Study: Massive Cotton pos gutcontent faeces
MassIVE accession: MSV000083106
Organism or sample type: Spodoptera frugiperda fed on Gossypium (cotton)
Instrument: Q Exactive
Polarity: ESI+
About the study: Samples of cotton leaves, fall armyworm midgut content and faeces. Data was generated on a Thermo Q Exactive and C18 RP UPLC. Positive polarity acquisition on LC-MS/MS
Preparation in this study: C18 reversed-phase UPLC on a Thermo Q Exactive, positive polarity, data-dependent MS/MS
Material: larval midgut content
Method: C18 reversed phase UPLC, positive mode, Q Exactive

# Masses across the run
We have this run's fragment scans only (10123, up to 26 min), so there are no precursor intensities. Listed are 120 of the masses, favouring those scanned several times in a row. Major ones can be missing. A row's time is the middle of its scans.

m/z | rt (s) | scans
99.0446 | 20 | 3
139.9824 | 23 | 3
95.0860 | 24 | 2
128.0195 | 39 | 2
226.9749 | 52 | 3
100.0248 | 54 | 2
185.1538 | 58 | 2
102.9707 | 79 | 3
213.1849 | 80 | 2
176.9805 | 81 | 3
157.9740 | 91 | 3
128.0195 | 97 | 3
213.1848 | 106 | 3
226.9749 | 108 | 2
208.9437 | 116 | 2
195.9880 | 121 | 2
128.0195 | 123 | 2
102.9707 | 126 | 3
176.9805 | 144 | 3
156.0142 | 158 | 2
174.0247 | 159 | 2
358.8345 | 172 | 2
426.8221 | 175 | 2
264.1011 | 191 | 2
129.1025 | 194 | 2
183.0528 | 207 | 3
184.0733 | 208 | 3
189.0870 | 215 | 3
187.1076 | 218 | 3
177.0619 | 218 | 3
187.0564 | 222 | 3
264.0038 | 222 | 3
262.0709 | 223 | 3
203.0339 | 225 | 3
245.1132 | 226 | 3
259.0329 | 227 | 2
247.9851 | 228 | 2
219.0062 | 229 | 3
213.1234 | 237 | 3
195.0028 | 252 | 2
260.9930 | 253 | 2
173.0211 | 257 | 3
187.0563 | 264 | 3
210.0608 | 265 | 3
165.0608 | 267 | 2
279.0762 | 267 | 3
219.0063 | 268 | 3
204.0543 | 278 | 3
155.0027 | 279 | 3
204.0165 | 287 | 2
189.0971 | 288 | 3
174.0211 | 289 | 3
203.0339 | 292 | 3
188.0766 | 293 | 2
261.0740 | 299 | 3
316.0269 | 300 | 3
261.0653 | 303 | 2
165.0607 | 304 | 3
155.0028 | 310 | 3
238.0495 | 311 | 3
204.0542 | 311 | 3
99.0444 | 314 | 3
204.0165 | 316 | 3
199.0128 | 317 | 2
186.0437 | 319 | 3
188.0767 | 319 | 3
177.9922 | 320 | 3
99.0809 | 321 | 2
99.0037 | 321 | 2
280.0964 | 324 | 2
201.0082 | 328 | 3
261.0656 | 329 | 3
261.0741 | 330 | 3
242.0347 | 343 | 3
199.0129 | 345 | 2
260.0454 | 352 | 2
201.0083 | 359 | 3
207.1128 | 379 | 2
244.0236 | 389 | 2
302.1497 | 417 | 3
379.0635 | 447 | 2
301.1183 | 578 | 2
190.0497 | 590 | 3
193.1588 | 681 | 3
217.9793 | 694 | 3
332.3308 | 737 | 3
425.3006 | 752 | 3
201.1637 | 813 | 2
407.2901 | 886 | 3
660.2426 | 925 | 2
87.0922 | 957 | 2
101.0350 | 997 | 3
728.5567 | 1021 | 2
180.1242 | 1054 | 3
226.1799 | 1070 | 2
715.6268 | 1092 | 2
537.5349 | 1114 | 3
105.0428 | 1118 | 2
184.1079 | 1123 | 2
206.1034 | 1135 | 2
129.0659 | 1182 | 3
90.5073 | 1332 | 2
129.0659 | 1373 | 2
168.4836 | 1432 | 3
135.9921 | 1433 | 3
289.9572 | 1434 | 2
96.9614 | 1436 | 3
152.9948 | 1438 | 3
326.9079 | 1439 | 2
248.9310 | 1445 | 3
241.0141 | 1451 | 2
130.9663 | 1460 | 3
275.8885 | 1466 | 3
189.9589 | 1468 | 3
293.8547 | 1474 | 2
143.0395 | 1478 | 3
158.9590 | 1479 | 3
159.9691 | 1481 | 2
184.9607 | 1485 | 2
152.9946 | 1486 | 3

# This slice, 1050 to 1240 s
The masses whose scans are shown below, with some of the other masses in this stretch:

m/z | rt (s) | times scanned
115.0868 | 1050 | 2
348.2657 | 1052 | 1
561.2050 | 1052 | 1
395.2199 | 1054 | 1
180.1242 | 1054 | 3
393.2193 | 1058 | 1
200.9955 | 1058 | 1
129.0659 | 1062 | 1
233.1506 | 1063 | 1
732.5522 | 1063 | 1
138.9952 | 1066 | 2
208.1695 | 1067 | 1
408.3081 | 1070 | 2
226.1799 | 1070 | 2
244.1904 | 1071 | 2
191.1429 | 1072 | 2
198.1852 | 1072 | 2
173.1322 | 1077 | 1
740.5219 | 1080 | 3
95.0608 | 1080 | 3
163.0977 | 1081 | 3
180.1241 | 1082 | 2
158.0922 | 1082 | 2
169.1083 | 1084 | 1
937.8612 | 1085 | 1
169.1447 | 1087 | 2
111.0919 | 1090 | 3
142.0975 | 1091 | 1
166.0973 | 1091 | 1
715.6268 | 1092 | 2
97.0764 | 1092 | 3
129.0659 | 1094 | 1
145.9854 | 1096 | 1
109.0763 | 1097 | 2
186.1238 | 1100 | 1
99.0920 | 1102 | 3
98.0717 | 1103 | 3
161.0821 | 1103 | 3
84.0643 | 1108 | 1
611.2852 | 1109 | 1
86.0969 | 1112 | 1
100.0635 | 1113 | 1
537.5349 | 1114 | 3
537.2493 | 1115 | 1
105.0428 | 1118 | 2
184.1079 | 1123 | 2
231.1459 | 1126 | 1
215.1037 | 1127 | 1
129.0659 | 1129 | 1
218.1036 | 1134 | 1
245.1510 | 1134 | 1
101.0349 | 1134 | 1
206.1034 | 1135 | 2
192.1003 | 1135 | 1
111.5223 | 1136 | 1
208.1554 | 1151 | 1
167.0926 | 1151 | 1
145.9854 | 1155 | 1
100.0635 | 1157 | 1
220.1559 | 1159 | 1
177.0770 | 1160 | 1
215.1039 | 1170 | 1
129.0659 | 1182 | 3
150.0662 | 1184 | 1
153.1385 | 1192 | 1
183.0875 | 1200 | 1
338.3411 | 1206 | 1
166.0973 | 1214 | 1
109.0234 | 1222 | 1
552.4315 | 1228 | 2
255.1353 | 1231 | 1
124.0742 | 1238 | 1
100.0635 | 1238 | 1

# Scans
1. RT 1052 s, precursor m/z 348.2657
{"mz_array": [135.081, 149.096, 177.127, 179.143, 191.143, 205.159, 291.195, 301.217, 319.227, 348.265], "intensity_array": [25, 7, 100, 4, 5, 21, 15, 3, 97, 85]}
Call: By mass alone: 149.096 C10H13O+, 135.081 C9H11O+.

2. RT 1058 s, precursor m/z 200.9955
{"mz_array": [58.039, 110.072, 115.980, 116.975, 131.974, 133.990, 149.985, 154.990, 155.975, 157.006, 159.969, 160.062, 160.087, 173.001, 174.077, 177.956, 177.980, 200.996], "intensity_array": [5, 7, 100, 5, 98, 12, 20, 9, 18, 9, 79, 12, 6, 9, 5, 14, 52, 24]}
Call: Reads as inorganic or metal-containing ion.

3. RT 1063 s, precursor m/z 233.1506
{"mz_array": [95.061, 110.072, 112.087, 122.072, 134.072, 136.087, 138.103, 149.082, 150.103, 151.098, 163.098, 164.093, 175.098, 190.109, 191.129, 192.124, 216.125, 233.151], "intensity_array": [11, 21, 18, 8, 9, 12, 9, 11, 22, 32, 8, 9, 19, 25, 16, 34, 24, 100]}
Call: Best ion formula, uncertain: C11H17N6+.
Peaks:
95.061 C5H7N2+
110.072 C5H8N3+
112.087 C5H10N3+
122.072 C6H8N3+
134.072 C7H8N3+ loss of C4H9N3
136.087 C7H10N3+ loss of C4H7N3
138.103 C7H12N3+ loss of C4H5N3
149.082 C7H9N4+ loss of C4H8N2
150.103 C8H12N3+ loss of C3H5N3
151.098 C7H11N4+ loss of C4H6N2
163.098 C8H11N4+ loss of C3H6N2
164.093 C7H10N5+ loss of C4H7N
175.098 C9H11N4+ loss of C2H6N2
190.109 C9H12N5+ loss of C2H5N
191.129 C10H15N4+ loss of CH2N2
192.124 C9H14N5+ loss of C2H3N
216.125 C11H14N5+ loss of NH3
233.151 precursor

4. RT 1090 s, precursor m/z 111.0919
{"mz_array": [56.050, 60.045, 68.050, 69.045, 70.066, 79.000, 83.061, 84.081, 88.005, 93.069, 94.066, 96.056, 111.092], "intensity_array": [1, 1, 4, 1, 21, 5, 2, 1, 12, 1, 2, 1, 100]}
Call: The ion is C6H11N2+.
Peaks:
56.050 C3H6N+ loss of C3H5N
68.050 C4H6N+ loss of C2H5N
69.045 C3H5N2+ loss of C3H6
70.066 C4H8N+ loss of C2H3N
83.061 C4H7N2+ loss of C2H4
84.081 C5H10N+ loss of HCN
94.066 C6H8N+ loss of NH3
111.092 precursor

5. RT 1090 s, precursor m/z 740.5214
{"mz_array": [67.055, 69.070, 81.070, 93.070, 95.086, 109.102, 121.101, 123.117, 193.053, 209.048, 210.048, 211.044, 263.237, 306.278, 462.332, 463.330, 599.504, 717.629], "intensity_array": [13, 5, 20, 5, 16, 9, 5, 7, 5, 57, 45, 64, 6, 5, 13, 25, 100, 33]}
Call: PE 36:4, C41H74NO8P, [M+H]+; phosphatidylethanolamine by its class-specific fragments. Sum composition; the individual chains are not resolved.
Peaks:
67.055 C5H7+
69.070 C5H9+
81.070 C6H9+
93.070 C7H9+
95.086 C7H11+
109.102 C8H13+
121.101 C9H13+
123.117 C9H15+
209.048 C13H7NO2+•
263.237 C18H31O+
599.504 C39H67O4+

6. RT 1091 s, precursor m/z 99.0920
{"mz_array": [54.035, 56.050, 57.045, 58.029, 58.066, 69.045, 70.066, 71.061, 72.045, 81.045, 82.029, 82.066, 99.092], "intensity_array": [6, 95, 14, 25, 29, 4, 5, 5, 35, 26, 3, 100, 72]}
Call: The ion is C5H11N2+.
Peaks:
54.035 C3H4N+ loss of C2H7N
56.050 C3H6N+ loss of C2H5N
57.045 C2H5N2+ loss of C3H6
58.066 C3H8N+ loss of C2H3N
69.045 C3H5N2+ loss of C2H6
70.066 C4H8N+ loss of CH3N
71.061 C3H7N2+ loss of C2H4
82.066 C5H8N+ loss of NH3
99.092 precursor

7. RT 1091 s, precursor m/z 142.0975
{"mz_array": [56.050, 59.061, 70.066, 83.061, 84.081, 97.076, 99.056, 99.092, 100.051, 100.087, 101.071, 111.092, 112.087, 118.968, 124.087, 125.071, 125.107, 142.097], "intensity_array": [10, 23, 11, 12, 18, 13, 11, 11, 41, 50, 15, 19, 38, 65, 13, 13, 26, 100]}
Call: The ion is C6H12N3O+.
Peaks:
56.050 C3H6N+ loss of C3H6N2O
59.061 C2H7N2+ loss of C4H5NO
70.066 C4H8N+ loss of C2H4N2O
83.061 C4H7N2+ loss of C2H5NO
84.081 C5H10N+ loss of CH2N2O
97.076 C5H9N2+ loss of CH3NO
99.056 C4H7N2O+ loss of C2H5N
99.092 C5H11N2+ loss of HNCO
100.051 C3H6N3O+ loss of C3H6
100.087 C4H10N3+ loss of C2H2O
101.071 C4H9N2O+ loss of C2H3N
112.087 C5H10N3+ loss of CH2O
124.087 C6H10N3+ loss of H2O
125.071 C6H9N2O+ loss of NH3
142.097 precursor

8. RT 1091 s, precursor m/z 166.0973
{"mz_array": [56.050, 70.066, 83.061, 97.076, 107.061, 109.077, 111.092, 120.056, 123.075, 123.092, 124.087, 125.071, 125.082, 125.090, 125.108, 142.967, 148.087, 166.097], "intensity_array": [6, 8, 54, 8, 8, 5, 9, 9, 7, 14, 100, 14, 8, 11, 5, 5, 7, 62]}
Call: C8H12N3O+; most likely C8H11N3O as [M+H]+. No structure assigned.
Peaks:
56.050 C3H6N+
70.066 C4H8N+ loss of C4H4N2O
83.061 C4H7N2+ loss of C4H5NO
97.076 C5H9N2+ loss of C3H3NO
107.061 C6H7N2+ loss of C2H5NO
109.077 C6H9N2+ loss of C2H3NO
111.092 C6H11N2+ loss of C2HNO
120.056 C6H6N3+ loss of C2H6O
123.092 C7H11N2+ loss of HNCO
124.087 C6H10N3+ loss of C2H2O
125.071 C6H9N2O+ loss of C2H3N
148.087 C8H10N3+ loss of H2O
166.097 precursor
Ranked candidates for C8H11N3O [M+H]+:
N-(2,5-dimethylpyrimidin-4-yl)acetamide, CC(=O)Nc1nc(C)ncc1C (in silico) (0.07)
CC(=O)Nc1cnc(C)nc1C (in silico) (0.04)
something else (0.89)

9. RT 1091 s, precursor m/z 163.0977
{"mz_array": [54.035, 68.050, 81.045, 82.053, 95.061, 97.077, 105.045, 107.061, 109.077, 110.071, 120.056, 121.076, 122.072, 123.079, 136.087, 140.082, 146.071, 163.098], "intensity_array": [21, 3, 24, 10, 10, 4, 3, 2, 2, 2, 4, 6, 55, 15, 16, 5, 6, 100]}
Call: The ion is C8H11N4+.
Peaks:
54.035 C3H4N+
68.050 C4H6N+ loss of C4H5N3
81.045 C4H5N2+ loss of C4H6N2
95.061 C5H7N2+ loss of C3H4N2
97.077 C5H9N2+ loss of C3H2N2
105.045 C6H5N2+ loss of C2H6N2
109.077 C6H9N2+ loss of C2H2N2
110.071 C5H8N3+ loss of C3H3N
120.056 C6H6N3+ loss of C2H5N
121.076 C7H9N2+ loss of CH2N2
122.072 C6H8N3+ loss of C2H3N
123.079 C6H9N3+•
136.087 C7H10N3+ loss of HCN
146.071 C8H8N3+ loss of NH3
163.098 precursor

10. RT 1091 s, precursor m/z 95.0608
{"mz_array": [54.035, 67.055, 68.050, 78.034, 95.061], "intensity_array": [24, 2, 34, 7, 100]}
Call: The ion is C5H7N2+. Likely class: Organonitrogen compounds.
Peaks:
54.035 C3H4N+ loss of C2H3N
68.050 C4H6N+ loss of HCN
78.034 C5H4N+ loss of NH3
95.061 precursor

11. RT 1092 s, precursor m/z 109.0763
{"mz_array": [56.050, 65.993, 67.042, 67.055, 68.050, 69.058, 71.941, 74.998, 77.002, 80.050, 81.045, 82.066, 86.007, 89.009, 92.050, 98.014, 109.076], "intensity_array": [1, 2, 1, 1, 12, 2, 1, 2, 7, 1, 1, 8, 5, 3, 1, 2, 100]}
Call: The ion is C6H9N2+. Possibly formed in the source.
Peaks:
56.050 C3H6N+ loss of C3H3N
67.055 C5H7+ loss of CH2N2
68.050 C4H6N+ loss of C2H3N
80.050 C5H6N+ loss of CH3N
81.045 C4H5N2+ loss of C2H4
82.066 C5H8N+ loss of HCN
92.050 C6H6N+ loss of NH3
109.076 precursor

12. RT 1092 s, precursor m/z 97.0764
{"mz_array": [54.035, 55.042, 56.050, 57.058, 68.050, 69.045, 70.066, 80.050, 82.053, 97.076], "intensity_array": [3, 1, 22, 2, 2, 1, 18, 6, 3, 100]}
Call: The ion is C5H9N2+.
Peaks:
54.035 C3H4N+ loss of C2H5N
56.050 C3H6N+ loss of C2H3N
68.050 C4H6N+ loss of CH3N
69.045 C3H5N2+ loss of C2H4
70.066 C4H8N+ loss of HCN
80.050 C5H6N+ loss of NH3
97.076 precursor

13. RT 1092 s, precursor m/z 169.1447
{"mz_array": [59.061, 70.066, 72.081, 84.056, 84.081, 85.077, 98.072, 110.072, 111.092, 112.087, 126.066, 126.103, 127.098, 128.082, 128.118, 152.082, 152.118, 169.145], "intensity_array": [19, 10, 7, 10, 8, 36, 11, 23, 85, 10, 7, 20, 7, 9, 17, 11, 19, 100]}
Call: The ion is C8H17N4+.
Peaks:
59.061 C2H7N2+
70.066 C4H8N+ loss of C4H9N3
72.081 C4H10N+ loss of C4H7N3
84.056 C3H6N3+ loss of C5H11N
84.081 C5H10N+ loss of C3H7N3
85.077 C4H9N2+ loss of C4H8N2
98.072 C4H8N3+ loss of C4H9N
110.072 C5H8N3+ loss of C3H9N
111.092 C6H11N2+ loss of C2H6N2
112.087 C5H10N3+ loss of C3H7N
126.103 C6H12N3+ loss of C2H5N
127.098 C5H11N4+ loss of C3H6
128.118 C6H14N3+ loss of C2H3N
152.118 C8H14N3+ loss of NH3
169.145 precursor

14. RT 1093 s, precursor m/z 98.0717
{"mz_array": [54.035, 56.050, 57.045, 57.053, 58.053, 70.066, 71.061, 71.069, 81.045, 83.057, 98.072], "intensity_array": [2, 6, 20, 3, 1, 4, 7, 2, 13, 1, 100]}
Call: The ion is C4H8N3+.
Peaks:
54.035 C3H4N+ loss of CH4N2
56.050 C3H6N+ loss of CH2N2
57.045 C2H5N2+ loss of C2H3N
71.061 C3H7N2+ loss of HCN
81.045 C4H5N2+ loss of NH3
98.072 precursor

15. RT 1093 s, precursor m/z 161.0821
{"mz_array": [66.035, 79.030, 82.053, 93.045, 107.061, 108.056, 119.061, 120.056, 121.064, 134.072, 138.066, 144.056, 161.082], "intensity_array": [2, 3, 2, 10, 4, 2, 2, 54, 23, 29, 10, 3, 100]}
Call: The ion is C8H9N4+.
Peaks:
79.030 C4H3N2+ loss of C4H6N2
93.045 C5H5N2+ loss of C3H4N2
107.061 C6H7N2+ loss of C2H2N2
108.056 C5H6N3+ loss of C3H3N
120.056 C6H6N3+ loss of C2H3N
121.064 C6H7N3+•
134.072 C7H8N3+ loss of HCN
144.056 C8H6N3+ loss of NH3
161.082 precursor

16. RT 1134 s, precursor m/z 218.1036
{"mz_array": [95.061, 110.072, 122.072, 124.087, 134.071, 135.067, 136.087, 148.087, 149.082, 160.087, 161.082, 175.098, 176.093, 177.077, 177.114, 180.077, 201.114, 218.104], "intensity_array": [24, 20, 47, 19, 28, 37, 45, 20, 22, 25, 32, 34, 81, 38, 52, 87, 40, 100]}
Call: The ion is C10H12N5O+. Another ion of the same compound would help confirm this.
Peaks:
95.061 C5H7N2+
110.072 C5H8N3+
122.072 C6H8N3+ loss of C4H4N2O
124.087 C6H10N3+ loss of C4H2N2O
134.071 C7H8N3+ loss of C3H4N2O
135.067 C6H7N4+ loss of C4H5NO
136.087 C7H10N3+ loss of C3H2N2O
148.087 C8H10N3+ loss of C2H2N2O
149.082 C7H9N4+ loss of C3H3NO
160.087 C9H10N3+ loss of CH2N2O
161.082 C8H9N4+ loss of C2H3NO
175.098 C9H11N4+ loss of HNCO
176.093 C8H10N5+ loss of C2H2O
177.077 C8H9N4O+ loss of C2H3N
218.104 precursor

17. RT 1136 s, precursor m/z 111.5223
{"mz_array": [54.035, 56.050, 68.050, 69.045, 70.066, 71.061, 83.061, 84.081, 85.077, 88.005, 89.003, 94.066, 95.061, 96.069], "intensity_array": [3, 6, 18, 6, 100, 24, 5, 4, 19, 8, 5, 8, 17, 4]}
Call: Unassigned.

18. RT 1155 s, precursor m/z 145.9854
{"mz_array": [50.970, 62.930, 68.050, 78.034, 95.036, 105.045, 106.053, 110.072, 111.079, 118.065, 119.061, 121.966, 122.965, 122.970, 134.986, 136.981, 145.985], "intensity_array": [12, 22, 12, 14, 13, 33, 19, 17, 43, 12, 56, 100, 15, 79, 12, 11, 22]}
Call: Reads as inorganic or metal-containing ion.

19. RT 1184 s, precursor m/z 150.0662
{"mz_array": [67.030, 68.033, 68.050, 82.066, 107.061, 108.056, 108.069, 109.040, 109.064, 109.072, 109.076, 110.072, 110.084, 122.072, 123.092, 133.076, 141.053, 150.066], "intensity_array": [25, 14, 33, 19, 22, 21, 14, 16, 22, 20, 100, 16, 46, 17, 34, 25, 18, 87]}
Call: Best ion formula, uncertain: C7H8N3O+.

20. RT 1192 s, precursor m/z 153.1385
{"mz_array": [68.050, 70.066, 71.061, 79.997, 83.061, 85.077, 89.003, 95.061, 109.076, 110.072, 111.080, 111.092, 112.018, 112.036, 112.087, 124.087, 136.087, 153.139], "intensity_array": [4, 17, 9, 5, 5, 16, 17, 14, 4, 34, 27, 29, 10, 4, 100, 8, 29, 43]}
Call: The ion is C9H17N2+. Another ion of the same compound would help confirm this. Some main peaks are unassigned, so the spectrum may be mixed.

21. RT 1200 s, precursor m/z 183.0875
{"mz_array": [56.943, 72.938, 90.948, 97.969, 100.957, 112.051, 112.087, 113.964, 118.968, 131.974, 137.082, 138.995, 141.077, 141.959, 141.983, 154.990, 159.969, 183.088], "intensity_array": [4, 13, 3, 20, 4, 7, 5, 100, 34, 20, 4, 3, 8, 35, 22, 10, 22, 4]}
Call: The ion is C7H11N4O2+. Possibly formed in the source. Some main peaks are unassigned, so the spectrum may be mixed.

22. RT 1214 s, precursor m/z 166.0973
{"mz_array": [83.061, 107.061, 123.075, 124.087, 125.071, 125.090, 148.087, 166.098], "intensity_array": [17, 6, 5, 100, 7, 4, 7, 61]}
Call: C8H12N3O+; most likely C8H11N3O as [M+H]+. No structure assigned.
Peaks:
83.061 C4H7N2+ loss of C4H5NO
107.061 C6H7N2+ loss of C2H5NO
124.087 C6H10N3+ loss of C2H2O
125.071 C6H9N2O+ loss of C2H3N
148.087 C8H10N3+ loss of H2O
166.098 precursor
Ranked candidates for C8H11N3O [M+H]+:
N-(2,5-dimethylpyrimidin-4-yl)acetamide, CC(=O)Nc1nc(C)ncc1C (in silico) (0.09)
CC(=O)Nc1cnc(C)nc1C (in silico) (0.04)
CC(=O)Nc1nc(C)cnc1C (in silico) (0.04)
something else (0.83)

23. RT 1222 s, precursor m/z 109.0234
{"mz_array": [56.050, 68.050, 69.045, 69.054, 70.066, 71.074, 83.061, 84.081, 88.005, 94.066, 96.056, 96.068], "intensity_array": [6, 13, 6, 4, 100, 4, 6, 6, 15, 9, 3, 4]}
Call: No confident match or formula.

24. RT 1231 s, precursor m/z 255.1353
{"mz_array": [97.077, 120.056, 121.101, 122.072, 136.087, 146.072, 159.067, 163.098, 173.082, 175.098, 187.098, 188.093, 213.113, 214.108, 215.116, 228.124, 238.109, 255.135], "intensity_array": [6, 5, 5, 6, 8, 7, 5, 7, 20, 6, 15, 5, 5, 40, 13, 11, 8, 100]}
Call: The ion is C13H15N6+. Another ion of the same compound would help confirm this.
Peaks:
97.077 C5H9N2+
120.056 C6H6N3+
121.101 C9H13+
122.072 C6H8N3+
136.087 C7H10N3+
146.072 C8H8N3+
159.067 C8H7N4+ loss of C5H8N2
163.098 C8H11N4+ loss of C5H4N2
173.082 C9H9N4+ loss of C4H6N2
175.098 C9H11N4+ loss of C4H4N2
187.098 C10H11N4+ loss of C3H4N2
188.093 C9H10N5+ loss of C4H5N
213.113 C12H13N4+ loss of CH2N2
215.116 C11H13N5+•
238.109 C13H12N5+ loss of NH3
255.135 precursor

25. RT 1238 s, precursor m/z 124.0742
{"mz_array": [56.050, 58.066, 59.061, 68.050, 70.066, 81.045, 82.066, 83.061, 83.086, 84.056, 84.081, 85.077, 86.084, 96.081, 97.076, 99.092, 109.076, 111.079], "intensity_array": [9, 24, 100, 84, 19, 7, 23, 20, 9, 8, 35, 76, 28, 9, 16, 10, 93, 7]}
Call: By mass alone: 96.081 C6H10N+, 84.081 C5H10N+, 84.056 C3H6N3+, 83.061 C4H7N2+, 82.066 C5H8N+, 81.045 C4H5N2+, 70.066 C4H8N+, 68.050 C4H6N+, 59.061 C2H7N2+, 58.066 C3H8N+, 56.050 C3H6N+.

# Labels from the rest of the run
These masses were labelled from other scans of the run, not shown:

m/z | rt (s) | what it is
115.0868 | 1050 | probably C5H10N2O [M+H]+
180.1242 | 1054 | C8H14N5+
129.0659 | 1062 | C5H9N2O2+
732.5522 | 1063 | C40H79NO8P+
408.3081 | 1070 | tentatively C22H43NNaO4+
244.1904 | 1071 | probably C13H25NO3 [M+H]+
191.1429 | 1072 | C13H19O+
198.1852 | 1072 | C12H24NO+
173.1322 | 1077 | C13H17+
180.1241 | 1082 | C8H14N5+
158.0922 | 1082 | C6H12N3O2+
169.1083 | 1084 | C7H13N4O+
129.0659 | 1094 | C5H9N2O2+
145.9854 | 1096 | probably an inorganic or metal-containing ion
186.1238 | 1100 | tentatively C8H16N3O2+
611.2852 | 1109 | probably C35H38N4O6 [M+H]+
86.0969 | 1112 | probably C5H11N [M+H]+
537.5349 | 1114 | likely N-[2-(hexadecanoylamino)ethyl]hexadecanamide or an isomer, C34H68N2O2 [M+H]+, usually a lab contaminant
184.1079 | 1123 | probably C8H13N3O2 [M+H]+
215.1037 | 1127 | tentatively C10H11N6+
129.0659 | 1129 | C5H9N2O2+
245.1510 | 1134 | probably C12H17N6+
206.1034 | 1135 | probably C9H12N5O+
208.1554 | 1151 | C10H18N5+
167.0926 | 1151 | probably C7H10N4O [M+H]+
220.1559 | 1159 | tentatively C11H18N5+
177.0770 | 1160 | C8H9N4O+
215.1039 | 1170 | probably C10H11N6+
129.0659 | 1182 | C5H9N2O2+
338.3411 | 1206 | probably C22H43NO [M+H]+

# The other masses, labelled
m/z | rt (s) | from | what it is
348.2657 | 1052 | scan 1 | unknown
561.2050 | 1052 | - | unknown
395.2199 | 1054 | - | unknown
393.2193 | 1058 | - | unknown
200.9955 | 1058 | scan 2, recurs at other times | probably an inorganic or metal-containing ion (perhaps background, or a peak's tail)
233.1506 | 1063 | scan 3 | tentatively C11H17N6+
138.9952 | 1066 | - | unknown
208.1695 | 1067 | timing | probably [M+H-2H2O]+ of the molecule that gives 244.1904 (C13H25NO3)
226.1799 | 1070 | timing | probably [M+H-H2O]+ of the molecule that gives 244.1904 (C13H25NO3)
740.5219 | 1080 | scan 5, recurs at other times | PE 36:4, C41H74NO8P [M+H]+ (perhaps background, or a peak's tail)
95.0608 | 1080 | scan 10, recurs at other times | C5H7N2+ (perhaps background, or a peak's tail)
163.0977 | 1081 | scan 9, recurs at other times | C8H11N4+ (perhaps background, or a peak's tail)
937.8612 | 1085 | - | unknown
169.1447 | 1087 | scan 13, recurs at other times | C8H17N4+ (perhaps background, or a peak's tail)
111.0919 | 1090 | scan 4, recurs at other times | C6H11N2+ (perhaps background, or a peak's tail)
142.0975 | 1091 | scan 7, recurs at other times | C6H12N3O+ (perhaps background, or a peak's tail)
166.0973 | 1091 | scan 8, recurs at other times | probably C8H11N3O [M+H]+ (perhaps background, or a peak's tail)
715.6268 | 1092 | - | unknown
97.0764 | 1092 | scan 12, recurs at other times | C5H9N2+ (perhaps background, or a peak's tail)
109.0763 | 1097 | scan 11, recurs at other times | probably C6H9N2+ (perhaps background, or a peak's tail)
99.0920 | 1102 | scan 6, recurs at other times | C5H11N2+ (perhaps background, or a peak's tail)
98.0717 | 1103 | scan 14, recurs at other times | C4H8N3+ (perhaps background, or a peak's tail)
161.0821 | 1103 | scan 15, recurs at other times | C8H9N4+ (perhaps background, or a peak's tail)
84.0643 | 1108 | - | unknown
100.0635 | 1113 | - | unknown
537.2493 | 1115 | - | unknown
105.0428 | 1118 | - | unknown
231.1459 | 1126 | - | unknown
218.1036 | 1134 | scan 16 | probably C10H12N5O+
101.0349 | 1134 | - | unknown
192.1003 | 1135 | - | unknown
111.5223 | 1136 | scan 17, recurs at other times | unknown (perhaps background, or a peak's tail)
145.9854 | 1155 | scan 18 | probably an inorganic or metal-containing ion
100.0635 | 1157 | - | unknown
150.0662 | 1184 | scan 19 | tentatively C7H8N3O+
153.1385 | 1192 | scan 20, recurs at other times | probably C9H17N2+ (the spectrum may be mixed) (perhaps background, or a peak's tail)
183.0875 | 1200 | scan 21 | probably C7H11N4O2+ (the spectrum may be mixed)
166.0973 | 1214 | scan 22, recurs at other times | probably C8H11N3O [M+H]+ (perhaps background, or a peak's tail)
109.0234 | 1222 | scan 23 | unknown
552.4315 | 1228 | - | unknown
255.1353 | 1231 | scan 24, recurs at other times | probably C13H15N6+ (perhaps background, or a peak's tail)
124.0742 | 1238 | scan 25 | unknown
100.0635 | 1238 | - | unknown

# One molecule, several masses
- At 1071 s, 3 masses probably come from one molecule, C13H25NO3: 244.1904 [M+H]+, 226.1799 [M+H-H2O]+ and 208.1695 [M+H-2H2O]+.